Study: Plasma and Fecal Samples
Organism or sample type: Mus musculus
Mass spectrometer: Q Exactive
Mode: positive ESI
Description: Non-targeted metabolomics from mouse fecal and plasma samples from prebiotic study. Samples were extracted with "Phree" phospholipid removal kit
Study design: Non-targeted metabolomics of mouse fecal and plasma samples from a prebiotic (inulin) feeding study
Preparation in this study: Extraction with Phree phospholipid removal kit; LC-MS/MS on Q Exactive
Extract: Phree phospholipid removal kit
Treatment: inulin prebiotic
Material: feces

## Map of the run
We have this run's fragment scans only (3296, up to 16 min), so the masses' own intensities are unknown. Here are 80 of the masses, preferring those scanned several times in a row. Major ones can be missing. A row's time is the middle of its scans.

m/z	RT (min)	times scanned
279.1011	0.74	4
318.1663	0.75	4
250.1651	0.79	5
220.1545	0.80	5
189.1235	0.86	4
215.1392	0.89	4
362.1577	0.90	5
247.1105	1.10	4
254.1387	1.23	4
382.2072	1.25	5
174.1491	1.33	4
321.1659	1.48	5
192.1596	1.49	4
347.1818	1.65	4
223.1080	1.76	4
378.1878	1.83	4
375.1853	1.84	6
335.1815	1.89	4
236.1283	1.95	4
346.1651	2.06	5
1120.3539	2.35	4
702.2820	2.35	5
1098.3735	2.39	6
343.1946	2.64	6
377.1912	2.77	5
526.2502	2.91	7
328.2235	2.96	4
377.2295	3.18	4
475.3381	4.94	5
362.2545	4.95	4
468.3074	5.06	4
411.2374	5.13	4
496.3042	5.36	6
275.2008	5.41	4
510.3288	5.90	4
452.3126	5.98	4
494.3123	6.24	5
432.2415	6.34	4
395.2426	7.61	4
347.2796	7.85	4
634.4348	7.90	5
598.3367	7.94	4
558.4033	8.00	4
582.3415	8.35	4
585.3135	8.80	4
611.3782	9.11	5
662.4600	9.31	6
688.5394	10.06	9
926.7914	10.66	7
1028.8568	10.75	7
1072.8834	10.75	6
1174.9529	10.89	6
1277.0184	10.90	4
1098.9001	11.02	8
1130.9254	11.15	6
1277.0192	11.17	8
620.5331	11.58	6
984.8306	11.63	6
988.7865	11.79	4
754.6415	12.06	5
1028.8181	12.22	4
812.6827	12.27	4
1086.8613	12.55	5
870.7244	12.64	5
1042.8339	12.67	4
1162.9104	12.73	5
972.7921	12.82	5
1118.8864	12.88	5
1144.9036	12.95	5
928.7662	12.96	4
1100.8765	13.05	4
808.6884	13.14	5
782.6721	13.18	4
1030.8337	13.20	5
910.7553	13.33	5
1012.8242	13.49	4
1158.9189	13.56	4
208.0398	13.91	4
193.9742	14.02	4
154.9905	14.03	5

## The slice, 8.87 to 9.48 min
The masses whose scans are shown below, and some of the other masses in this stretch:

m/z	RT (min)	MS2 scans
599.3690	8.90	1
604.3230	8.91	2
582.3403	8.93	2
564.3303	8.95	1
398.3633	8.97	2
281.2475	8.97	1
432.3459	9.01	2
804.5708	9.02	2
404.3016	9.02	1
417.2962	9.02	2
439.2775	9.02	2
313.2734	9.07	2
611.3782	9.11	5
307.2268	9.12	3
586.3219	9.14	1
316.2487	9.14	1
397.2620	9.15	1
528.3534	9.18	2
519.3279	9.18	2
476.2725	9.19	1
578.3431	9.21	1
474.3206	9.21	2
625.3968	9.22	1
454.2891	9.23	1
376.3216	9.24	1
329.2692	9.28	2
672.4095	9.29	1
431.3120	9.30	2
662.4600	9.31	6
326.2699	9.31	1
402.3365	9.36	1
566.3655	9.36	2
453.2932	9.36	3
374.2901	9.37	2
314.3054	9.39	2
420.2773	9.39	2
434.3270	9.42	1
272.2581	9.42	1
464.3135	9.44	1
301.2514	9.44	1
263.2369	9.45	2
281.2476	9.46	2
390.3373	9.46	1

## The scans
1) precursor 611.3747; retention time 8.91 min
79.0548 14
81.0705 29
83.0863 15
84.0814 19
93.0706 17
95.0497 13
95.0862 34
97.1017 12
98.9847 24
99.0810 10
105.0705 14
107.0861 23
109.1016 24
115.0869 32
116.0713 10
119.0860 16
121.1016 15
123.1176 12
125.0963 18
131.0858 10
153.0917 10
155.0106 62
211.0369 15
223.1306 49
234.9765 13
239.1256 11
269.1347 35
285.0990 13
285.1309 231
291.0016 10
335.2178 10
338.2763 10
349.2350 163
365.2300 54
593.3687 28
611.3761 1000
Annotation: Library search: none. No formula scored well. Fragments with one fitting formula: 123.1176 C9H15+, 121.1016 C9H13+, 119.0860 C9H11+, 115.0869 C5H11N2O+, 109.1016 C8H13+, 107.0861 C8H11+, 105.0705 C8H9+, 97.1017 C7H13+, 95.0862 C7H11+, 95.0497 C6H7O+, 93.0706 C7H9+, 84.0814 C5H10N+, 83.0863 C6H11+, 81.0705 C6H9+, 79.0548 C6H7+.

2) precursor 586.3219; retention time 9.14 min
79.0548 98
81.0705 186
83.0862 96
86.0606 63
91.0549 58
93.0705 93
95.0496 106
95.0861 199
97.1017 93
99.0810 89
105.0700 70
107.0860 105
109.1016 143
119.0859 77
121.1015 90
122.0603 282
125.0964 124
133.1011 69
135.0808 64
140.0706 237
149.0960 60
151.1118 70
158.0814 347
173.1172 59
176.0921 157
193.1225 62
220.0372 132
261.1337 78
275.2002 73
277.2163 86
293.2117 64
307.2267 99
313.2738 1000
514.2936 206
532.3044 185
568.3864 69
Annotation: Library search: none. No formula scored well. Fragments with one fitting formula: 135.0808 C9H11O+, 133.1011 C10H13+, 125.0964 C8H13O+, 122.0603 C7H8NO+, 121.1015 C9H13+, 119.0859 C9H11+, 109.1016 C8H13+, 107.0860 C8H11+, 105.0700 C8H9+, 99.0810 C6H11O+, 97.1017 C7H13+, 95.0861 C7H11+, 95.0496 C6H7O+, 93.0705 C7H9+, 91.0549 C7H7+, 86.0606 C4H8NO+, 83.0862 C6H11+, 81.0705 C6H9+, 79.0548 C6H7+.

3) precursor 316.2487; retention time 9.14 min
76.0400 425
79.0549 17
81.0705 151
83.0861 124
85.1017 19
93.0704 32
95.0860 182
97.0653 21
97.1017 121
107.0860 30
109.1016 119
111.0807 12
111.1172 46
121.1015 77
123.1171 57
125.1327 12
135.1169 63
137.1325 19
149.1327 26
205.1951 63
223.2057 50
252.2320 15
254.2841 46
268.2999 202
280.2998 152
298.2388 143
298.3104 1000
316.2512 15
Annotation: The ion is C17H34NO4+.

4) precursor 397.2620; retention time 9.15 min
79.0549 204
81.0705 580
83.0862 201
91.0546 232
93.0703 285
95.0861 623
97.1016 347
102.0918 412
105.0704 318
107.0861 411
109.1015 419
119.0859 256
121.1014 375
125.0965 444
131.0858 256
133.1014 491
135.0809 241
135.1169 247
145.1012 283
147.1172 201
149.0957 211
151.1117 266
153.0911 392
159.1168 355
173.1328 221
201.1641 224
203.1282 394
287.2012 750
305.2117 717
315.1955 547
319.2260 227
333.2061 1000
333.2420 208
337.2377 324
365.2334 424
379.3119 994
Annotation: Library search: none. No formula scored well. Fragments with one fitting formula: 173.1328 C13H17+, 159.1168 C12H15+, 147.1172 C11H15+, 145.1012 C11H13+, 135.1169 C10H15+, 135.0809 C9H11O+, 133.1014 C10H13+, 131.0858 C10H11+, 125.0965 C8H13O+, 121.1014 C9H13+, 119.0859 C9H11+, 109.1015 C8H13+, 107.0861 C8H11+, 105.0704 C8H9+, 102.0918 C5H12NO+, 97.1016 C7H13+, 95.0861 C7H11+, 93.0703 C7H9+, 91.0546 C7H7+, 83.0862 C6H11+, 81.0705 C6H9+, 79.0549 C6H7+.

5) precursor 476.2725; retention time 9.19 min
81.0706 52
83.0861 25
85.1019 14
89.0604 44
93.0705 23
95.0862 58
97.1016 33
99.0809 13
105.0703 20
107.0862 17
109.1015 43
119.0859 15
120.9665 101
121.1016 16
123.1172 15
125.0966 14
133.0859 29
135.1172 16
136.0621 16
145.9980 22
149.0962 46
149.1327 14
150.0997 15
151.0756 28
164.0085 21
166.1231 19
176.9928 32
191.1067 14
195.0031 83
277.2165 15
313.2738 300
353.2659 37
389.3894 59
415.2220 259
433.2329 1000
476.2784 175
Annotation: Tentative: LPE 16:0 (C21H44NO7P, [M+Na]+). Class: lysophosphatidylethanolamine.
Peaks:
  m/z 476.2784 C21H44NNaO7P+ precursor
  m/z 433.2329 C19H39NaO7P+
  m/z 415.2220 C19H37NaO6P+
  m/z 353.2659 C19H38NaO4+
  m/z 313.2738 C19H37O3+
  m/z 195.0031 C3H9NaO6P+
  m/z 176.9928 C3H7NaO5P+
  m/z 164.0085 C2H8NNaO4P+
  m/z 145.9980 C2H6NNaO3P+
  m/z 125.0966 C8H13O+
  m/z 123.1172 C9H15+
  m/z 109.1015 C8H13+
  m/z 97.1016 C7H13+
  m/z 95.0862 C7H11+
  m/z 85.1019 C6H13+
  m/z 83.0861 C6H11+
  m/z 81.0706 C6H9+

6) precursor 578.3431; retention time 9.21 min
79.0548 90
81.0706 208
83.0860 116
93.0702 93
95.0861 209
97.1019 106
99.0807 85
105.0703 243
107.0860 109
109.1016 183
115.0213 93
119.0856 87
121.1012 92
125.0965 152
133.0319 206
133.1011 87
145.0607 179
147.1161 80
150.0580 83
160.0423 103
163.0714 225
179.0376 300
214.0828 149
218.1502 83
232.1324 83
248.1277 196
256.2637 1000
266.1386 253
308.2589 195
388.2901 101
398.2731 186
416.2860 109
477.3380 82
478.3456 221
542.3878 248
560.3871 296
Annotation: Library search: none. No formula scored well. Fragments with one fitting formula: 145.0607 C5H9N2O3+, 133.1011 C10H13+, 125.0965 C8H13O+, 121.1012 C9H13+, 119.0856 C9H11+, 109.1016 C8H13+, 107.0860 C8H11+, 105.0703 C8H9+, 99.0807 C6H11O+, 97.1019 C7H13+, 95.0861 C7H11+, 93.0702 C7H9+, 83.0860 C6H11+, 81.0706 C6H9+, 79.0548 C6H7+.

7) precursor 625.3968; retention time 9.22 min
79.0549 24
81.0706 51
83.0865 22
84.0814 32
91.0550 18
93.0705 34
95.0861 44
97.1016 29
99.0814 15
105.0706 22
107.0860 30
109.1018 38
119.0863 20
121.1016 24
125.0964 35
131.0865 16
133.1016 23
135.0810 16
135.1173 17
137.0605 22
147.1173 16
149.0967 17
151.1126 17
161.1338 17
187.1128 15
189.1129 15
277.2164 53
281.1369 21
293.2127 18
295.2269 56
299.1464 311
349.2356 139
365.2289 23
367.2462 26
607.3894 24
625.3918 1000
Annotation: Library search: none. No formula scored well. Fragments with one fitting formula: 151.1126 C10H15O+, 149.0967 C10H13O+, 147.1173 C11H15+, 137.0605 C8H9O2+, 135.1173 C10H15+, 135.0810 C9H11O+, 133.1016 C10H13+, 131.0865 C10H11+, 125.0964 C8H13O+, 121.1016 C9H13+, 119.0863 C9H11+, 109.1018 C8H13+, 107.0860 C8H11+, 105.0706 C8H9+, 97.1016 C7H13+, 95.0861 C7H11+, 93.0705 C7H9+, 91.0550 C7H7+, 84.0814 C5H10N+, 83.0865 C6H11+, 81.0706 C6H9+, 79.0549 C6H7+.

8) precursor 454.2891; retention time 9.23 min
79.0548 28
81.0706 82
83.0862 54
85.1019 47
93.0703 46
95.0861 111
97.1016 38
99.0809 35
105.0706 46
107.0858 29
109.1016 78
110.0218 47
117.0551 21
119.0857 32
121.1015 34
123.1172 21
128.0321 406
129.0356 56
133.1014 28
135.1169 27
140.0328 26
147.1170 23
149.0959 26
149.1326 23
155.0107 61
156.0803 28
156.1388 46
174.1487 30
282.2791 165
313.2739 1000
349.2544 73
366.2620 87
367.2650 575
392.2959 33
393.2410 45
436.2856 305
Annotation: Appears at about the same time as scan 5, and the two masses fit one molecule, C21H44NO7P, as [M+Na]+ there and [M+H]+ here. From this scan alone: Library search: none. No formula scored well. Fragments with one fitting formula: 109.1016 C8H13+, 95.0861 C7H11+, 83.0862 C6H11+, 81.0706 C6H9+.

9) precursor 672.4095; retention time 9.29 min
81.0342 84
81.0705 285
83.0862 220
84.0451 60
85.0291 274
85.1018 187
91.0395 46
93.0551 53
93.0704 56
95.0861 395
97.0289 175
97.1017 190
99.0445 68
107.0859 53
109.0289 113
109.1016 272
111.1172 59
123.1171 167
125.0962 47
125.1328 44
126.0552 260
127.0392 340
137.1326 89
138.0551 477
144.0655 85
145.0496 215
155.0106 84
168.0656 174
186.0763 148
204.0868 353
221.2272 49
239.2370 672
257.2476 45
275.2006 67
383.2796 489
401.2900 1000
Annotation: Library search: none. Ranked ion formulas (unconfirmed): C38H58NO9+, score 0.29; C31H63NO12P+, score 0.22. Fragments with one fitting formula: 144.0655 C6H10NO3+, 137.1326 C10H17+, 127.0392 C6H7O3+, 126.0552 C6H8NO2+, 123.1171 C9H15+, 111.1172 C8H15+, 109.1016 C8H13+, 109.0289 C6H5O2+, 107.0859 C8H11+, 99.0445 C5H7O2+, 97.1017 C7H13+, 97.0289 C5H5O2+, 95.0861 C7H11+, 93.0704 C7H9+, 93.0551 C3H9O3+, 85.1018 C6H13+, 85.0291 C4H5O2+, 84.0451 C4H6NO+, 83.0862 C6H11+, 81.0705 C6H9+, 81.0342 C5H5O+.

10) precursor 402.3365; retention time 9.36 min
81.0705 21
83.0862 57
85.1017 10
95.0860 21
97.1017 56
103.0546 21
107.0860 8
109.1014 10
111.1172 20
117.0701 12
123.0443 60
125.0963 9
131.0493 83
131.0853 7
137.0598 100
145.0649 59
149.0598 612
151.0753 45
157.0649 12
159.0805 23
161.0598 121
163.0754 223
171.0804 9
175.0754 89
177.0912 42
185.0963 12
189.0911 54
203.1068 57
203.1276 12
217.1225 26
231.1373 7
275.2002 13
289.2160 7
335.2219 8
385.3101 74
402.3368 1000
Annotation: The ion is C26H44NO2+. (p = 0.99).
Peaks:
  m/z 402.3368 C26H44NO2+ precursor
  m/z 385.3101 C26H41O2+
  m/z 217.1225 C14H17O2+
  m/z 203.1068 C13H15O2+
  m/z 189.0911 C12H13O2+
  m/z 177.0912 C11H13O2+
  m/z 175.0754 C11H11O2+
  m/z 163.0754 C10H11O2+
  m/z 161.0598 C10H9O2+
  m/z 151.0753 C9H11O2+
  m/z 149.0598 C9H9O2+
  m/z 145.0649 C10H9O+
  m/z 137.0598 C8H9O2+
  m/z 131.0493 C9H7O+
  m/z 123.0443 C7H7O2+
  m/z 97.1017 C7H13+
  m/z 83.0862 C6H11+

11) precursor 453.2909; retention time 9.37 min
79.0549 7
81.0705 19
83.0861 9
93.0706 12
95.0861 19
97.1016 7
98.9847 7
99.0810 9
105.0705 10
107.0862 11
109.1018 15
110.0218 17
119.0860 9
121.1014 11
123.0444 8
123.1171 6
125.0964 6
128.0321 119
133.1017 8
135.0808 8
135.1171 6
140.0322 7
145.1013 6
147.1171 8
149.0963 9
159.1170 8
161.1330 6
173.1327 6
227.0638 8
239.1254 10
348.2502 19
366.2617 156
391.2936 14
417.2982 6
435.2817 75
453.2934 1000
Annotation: Likely formula C22H42N2O6 ([M+Na]+, ion C22H42N2NaO6+). (p = 0.95).
Peaks:
  m/z 453.2934 C22H42N2NaO6+ precursor
  m/z 435.2817 C22H40N2NaO5+
  m/z 391.2936 C21H40N2NaO3+
  m/z 366.2617 C19H37NNaO4+
  m/z 348.2502 C19H35NNaO3+
  m/z 227.0638 C7H12N2NaO5+
  m/z 173.1327 C13H17+
  m/z 159.1170 C12H15+
  m/z 149.0963 C10H13O+
  m/z 147.1171 C11H15+
  m/z 140.0322 C4H7NNaO3+
  m/z 135.1171 C10H15+
  m/z 135.0808 C9H11O+
  m/z 133.1017 C10H13+
  m/z 128.0321 C3H7NNaO3+
  m/z 123.1171 C9H15+
  m/z 123.0444 C7H7O2+
  m/z 121.1014 C9H13+
  m/z 119.0860 C9H11+
  m/z 110.0218 C3H5NNaO2+
  m/z 109.1018 C8H13+
  m/z 107.0862 C8H11+
  m/z 105.0705 C8H9+
  m/z 99.0810 C6H11O+
  m/z 97.1016 C7H13+
  m/z 95.0861 C7H11+
  m/z 93.0706 C7H9+
  m/z 83.0861 C6H11+
  m/z 81.0705 C6H9+
  m/z 79.0549 C6H7+

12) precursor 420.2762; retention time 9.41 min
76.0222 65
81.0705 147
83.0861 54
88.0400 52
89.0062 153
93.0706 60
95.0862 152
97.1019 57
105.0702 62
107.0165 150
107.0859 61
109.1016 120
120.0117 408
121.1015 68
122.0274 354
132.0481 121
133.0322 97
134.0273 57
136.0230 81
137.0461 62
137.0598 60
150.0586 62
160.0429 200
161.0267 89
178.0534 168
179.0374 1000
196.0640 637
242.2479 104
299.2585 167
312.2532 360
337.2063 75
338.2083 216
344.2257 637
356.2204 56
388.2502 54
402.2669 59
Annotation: Likely formula C21H41NO5S ([M+H]+, ion C21H42NO5S+). (p = 0.92). Likely class: Carboxylic acids and derivatives.
Chance of each structure for C21H41NO5S [M+H]+:
  CCCCCCCCCCCCCCC(=O)NC(CSCC(O)CO)C(=O)O (in silico) 23%
  something else 77%
Peaks:
  m/z 402.2669 C21H40NO4S+
  m/z 344.2257 C18H34NO3S+
  m/z 337.2063 C16H33O5S+
  m/z 312.2532 C18H34NO3+
  m/z 299.2585 C18H35O3+
  m/z 242.2479 C15H32NO+
  m/z 196.0640 C6H14NO4S+
  m/z 179.0374 C6H11O4S+
  m/z 178.0534 C6H12NO3S+
  m/z 161.0267 C6H9O3S+
  m/z 160.0429 C6H10NO2S+
  m/z 150.0586 C5H12NO2S+
  m/z 137.0598 C8H9O2+
  m/z 134.0273 C4H8NO2S+
  m/z 133.0322 C5H9O2S+
  m/z 132.0481 C5H10NOS+
  m/z 122.0274 C3H8NO2S+
  m/z 121.1015 C9H13+
  m/z 120.0117 C3H6NO2S+
  m/z 109.1016 C8H13+
  m/z 107.0859 C8H11+
  m/z 107.0165 C3H7O2S+
  m/z 105.0702 C8H9+
  m/z 97.1019 C7H13+
  m/z 95.0862 C7H11+
  m/z 93.0706 C7H9+
  m/z 89.0062 C3H5OS+
  m/z 88.0400 C3H6NO2+
  m/z 83.0861 C6H11+
  m/z 81.0705 C6H9+
  m/z 76.0222 C2H6NS+

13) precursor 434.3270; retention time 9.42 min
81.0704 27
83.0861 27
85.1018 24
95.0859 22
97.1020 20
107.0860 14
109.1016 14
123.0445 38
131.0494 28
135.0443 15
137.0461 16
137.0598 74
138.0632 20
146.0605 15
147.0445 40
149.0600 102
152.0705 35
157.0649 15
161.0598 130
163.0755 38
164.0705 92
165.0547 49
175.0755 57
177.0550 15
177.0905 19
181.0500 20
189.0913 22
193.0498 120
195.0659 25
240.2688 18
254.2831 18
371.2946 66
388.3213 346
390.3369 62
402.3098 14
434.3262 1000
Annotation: The ion is C26H44NO4+. (p = 0.98).
Peaks:
  m/z 434.3262 C26H44NO4+ precursor
  m/z 390.3369 C25H44NO2+
  m/z 388.3213 C25H42NO2+
  m/z 371.2946 C25H39O2+
  m/z 240.2688 C16H34N+
  m/z 195.0659 C10H11O4+
  m/z 193.0498 C10H9O4+
  m/z 189.0913 C12H13O2+
  m/z 181.0500 C9H9O4+
  m/z 177.0905 C11H13O2+
  m/z 177.0550 C10H9O3+
  m/z 175.0755 C11H11O2+
  m/z 165.0547 C9H9O3+
  m/z 164.0705 C9H10NO2+
  m/z 163.0755 C10H11O2+
  m/z 161.0598 C10H9O2+
  m/z 157.0649 C11H9O+
  m/z 152.0705 C8H10NO2+
  m/z 149.0600 C9H9O2+
  m/z 147.0445 C9H7O2+
  m/z 146.0605 C9H8NO+
  m/z 137.0598 C8H9O2+
  m/z 135.0443 C8H7O2+
  m/z 131.0494 C9H7O+
  m/z 123.0445 C7H7O2+
  m/z 109.1016 C8H13+
  m/z 107.0860 C8H11+
  m/z 97.1020 C7H13+
  m/z 95.0859 C7H11+
  m/z 85.1018 C6H13+
  m/z 83.0861 C6H11+
  m/z 81.0704 C6H9+

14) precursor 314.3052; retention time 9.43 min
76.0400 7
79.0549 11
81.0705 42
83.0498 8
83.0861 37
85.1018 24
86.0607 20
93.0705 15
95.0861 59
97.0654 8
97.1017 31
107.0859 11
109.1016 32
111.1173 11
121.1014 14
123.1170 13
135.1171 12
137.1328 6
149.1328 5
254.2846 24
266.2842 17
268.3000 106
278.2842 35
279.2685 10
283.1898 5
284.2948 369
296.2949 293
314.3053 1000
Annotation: The ion is C19H40NO2+. (p = 1.00).
Chance of each structure for C19H39NO2 [M+H]+:
  2-amino-1-hydroxynonadecan-3-one, CCCCCCCCCCCCCCCCC(=O)C(N)CO 21%
  something else 79%
Peaks:
  m/z 314.3053 C19H40NO2+ precursor
  m/z 296.2949 C19H38NO+
  m/z 284.2948 C18H38NO+
  m/z 278.2842 C19H36N+
  m/z 268.3000 C18H38N+
  m/z 266.2842 C18H36N+
  m/z 254.2846 C17H36N+
  m/z 109.1016 C8H13+
  m/z 97.1017 C7H13+
  m/z 95.0861 C7H11+
  m/z 93.0705 C7H9+
  m/z 86.0607 C4H8NO+
  m/z 85.1018 C6H13+
  m/z 83.0861 C6H11+
  m/z 81.0705 C6H9+

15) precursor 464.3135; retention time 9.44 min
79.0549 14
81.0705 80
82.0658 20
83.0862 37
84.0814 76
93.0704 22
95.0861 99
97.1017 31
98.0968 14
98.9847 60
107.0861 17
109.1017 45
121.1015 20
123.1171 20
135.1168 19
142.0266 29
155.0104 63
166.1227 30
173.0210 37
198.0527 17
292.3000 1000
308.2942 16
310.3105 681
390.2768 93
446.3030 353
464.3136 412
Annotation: Likely formula C23H46NO6P ([M+H]+, ion C23H47NO6P+). (p = 0.96). Likely class: Glycerophospholipids.
Chance of each structure for C23H46NO6P [M+H]+:
  CCCCCC=CCC=CCCCCCCCCNCCOP(=O)(O)OCC(O)CO (in silico) 13%
  something else 87%
Peaks:
  m/z 464.3136 C23H47NO6P+ precursor
  m/z 446.3030 C23H45NO5P+
  m/z 390.2768 C20H41NO4P+
  m/z 310.3105 C20H40NO+
  m/z 292.3000 C20H38N+
  m/z 155.0104 C3H8O5P+
  m/z 109.1017 C8H13+
  m/z 98.9847 H4O4P+
  m/z 95.0861 C7H11+
  m/z 84.0814 C5H10N+
  m/z 81.0705 C6H9+

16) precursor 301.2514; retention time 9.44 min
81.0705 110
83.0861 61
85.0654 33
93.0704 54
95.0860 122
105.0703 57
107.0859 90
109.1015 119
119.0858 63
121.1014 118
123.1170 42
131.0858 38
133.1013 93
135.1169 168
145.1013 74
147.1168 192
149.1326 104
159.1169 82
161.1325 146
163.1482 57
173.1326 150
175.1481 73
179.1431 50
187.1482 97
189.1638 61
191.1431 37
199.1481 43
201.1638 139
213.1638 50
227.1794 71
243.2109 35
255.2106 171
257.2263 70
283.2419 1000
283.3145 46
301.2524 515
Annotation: The ion is C21H33O+. (p = 1.00). Likely class: Steroids and steroid derivatives.
Peaks:
  m/z 301.2524 C21H33O+ precursor
  m/z 283.2419 C21H31+
  m/z 257.2263 C19H29+
  m/z 255.2106 C19H27+
  m/z 227.1794 C17H23+
  m/z 213.1638 C16H21+
  m/z 201.1638 C15H21+
  m/z 199.1481 C15H19+
  m/z 189.1638 C14H21+
  m/z 187.1482 C14H19+
  m/z 179.1431 C12H19O+
  m/z 175.1481 C13H19+
  m/z 173.1326 C13H17+
  m/z 163.1482 C12H19+
  m/z 161.1325 C12H17+
  m/z 159.1169 C12H15+
  m/z 149.1326 C11H17+
  m/z 147.1168 C11H15+
  m/z 145.1013 C11H13+
  m/z 135.1169 C10H15+
  m/z 133.1013 C10H13+
  m/z 123.1170 C9H15+
  m/z 121.1014 C9H13+
  m/z 119.0858 C9H11+
  m/z 109.1015 C8H13+
  m/z 107.0859 C8H11+
  m/z 105.0703 C8H9+
  m/z 95.0860 C7H11+
  m/z 93.0704 C7H9+
  m/z 83.0861 C6H11+
  m/z 81.0705 C6H9+

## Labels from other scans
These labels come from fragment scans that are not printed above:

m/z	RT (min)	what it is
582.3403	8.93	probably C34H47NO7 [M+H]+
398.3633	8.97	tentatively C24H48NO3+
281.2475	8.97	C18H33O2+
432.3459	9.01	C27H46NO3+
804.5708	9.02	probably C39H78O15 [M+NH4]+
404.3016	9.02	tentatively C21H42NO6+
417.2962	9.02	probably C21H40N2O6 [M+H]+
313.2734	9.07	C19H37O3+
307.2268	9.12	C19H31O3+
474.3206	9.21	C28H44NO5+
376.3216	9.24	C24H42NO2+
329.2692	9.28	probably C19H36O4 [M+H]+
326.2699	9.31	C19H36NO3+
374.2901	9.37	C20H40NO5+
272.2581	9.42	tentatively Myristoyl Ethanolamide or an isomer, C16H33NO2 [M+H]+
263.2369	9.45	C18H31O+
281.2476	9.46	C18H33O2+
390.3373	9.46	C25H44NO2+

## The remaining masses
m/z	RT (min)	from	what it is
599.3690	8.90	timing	probably [M+NH4]+ of the molecule that gives 582.3403 (C34H47NO7)
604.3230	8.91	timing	probably [M+Na]+ of the molecule that gives 582.3403 (C34H47NO7)
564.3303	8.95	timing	probably [M+H-H2O]+ of the molecule that gives 582.3403 (C34H47NO7)
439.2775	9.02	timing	probably [M+Na]+ of the molecule that gives 417.2962 (C21H40N2O6)
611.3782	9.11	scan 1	unlabelled
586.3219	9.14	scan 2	unlabelled
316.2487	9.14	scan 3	probably C17H34NO4+
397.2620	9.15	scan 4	unlabelled
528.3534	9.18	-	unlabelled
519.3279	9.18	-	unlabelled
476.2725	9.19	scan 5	tentatively LPE 16:0 or an isomer, C21H44NO7P [M+Na]+
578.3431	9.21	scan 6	unlabelled
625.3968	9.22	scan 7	unlabelled
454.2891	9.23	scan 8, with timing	probably [M+H]+ of the molecule that gives 476.2725 (tentatively LPE 16:0 or an isomer)
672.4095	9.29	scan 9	unlabelled
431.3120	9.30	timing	probably [M+H]+ of the molecule that gives 453.2932 (C22H42N2O6)
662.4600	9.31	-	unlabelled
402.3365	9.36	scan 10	C26H44NO2+
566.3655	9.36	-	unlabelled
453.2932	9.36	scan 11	probably C22H42N2O6 [M+Na]+
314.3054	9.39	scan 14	C19H40NO2+
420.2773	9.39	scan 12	probably C21H41NO5S [M+H]+
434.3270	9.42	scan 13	C26H44NO4+
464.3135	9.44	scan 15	probably C23H46NO6P [M+H]+
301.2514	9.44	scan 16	C21H33O+

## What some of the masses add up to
- At 8.93 min, 4 masses probably come from one molecule, C34H47NO7: 582.3403 [M+H]+, 604.3230 [M+Na]+, 599.3690 [M+NH4]+ and 564.3303 [M+H-H2O]+.
- At 9.02 min, 2 masses probably come from one molecule, C21H40N2O6: 417.2962 [M+H]+ and 439.2775 [M+Na]+.
- At 9.19 min, 2 masses probably come from one molecule, tentatively LPE 16:0 or an isomer (C21H44NO7P): 476.2725 [M+Na]+ and 454.2891 [M+H]+.
- At 9.36 min, 2 masses probably come from one molecule, C22H42N2O6: 453.2932 [M+Na]+ and 431.3120 [M+H]+.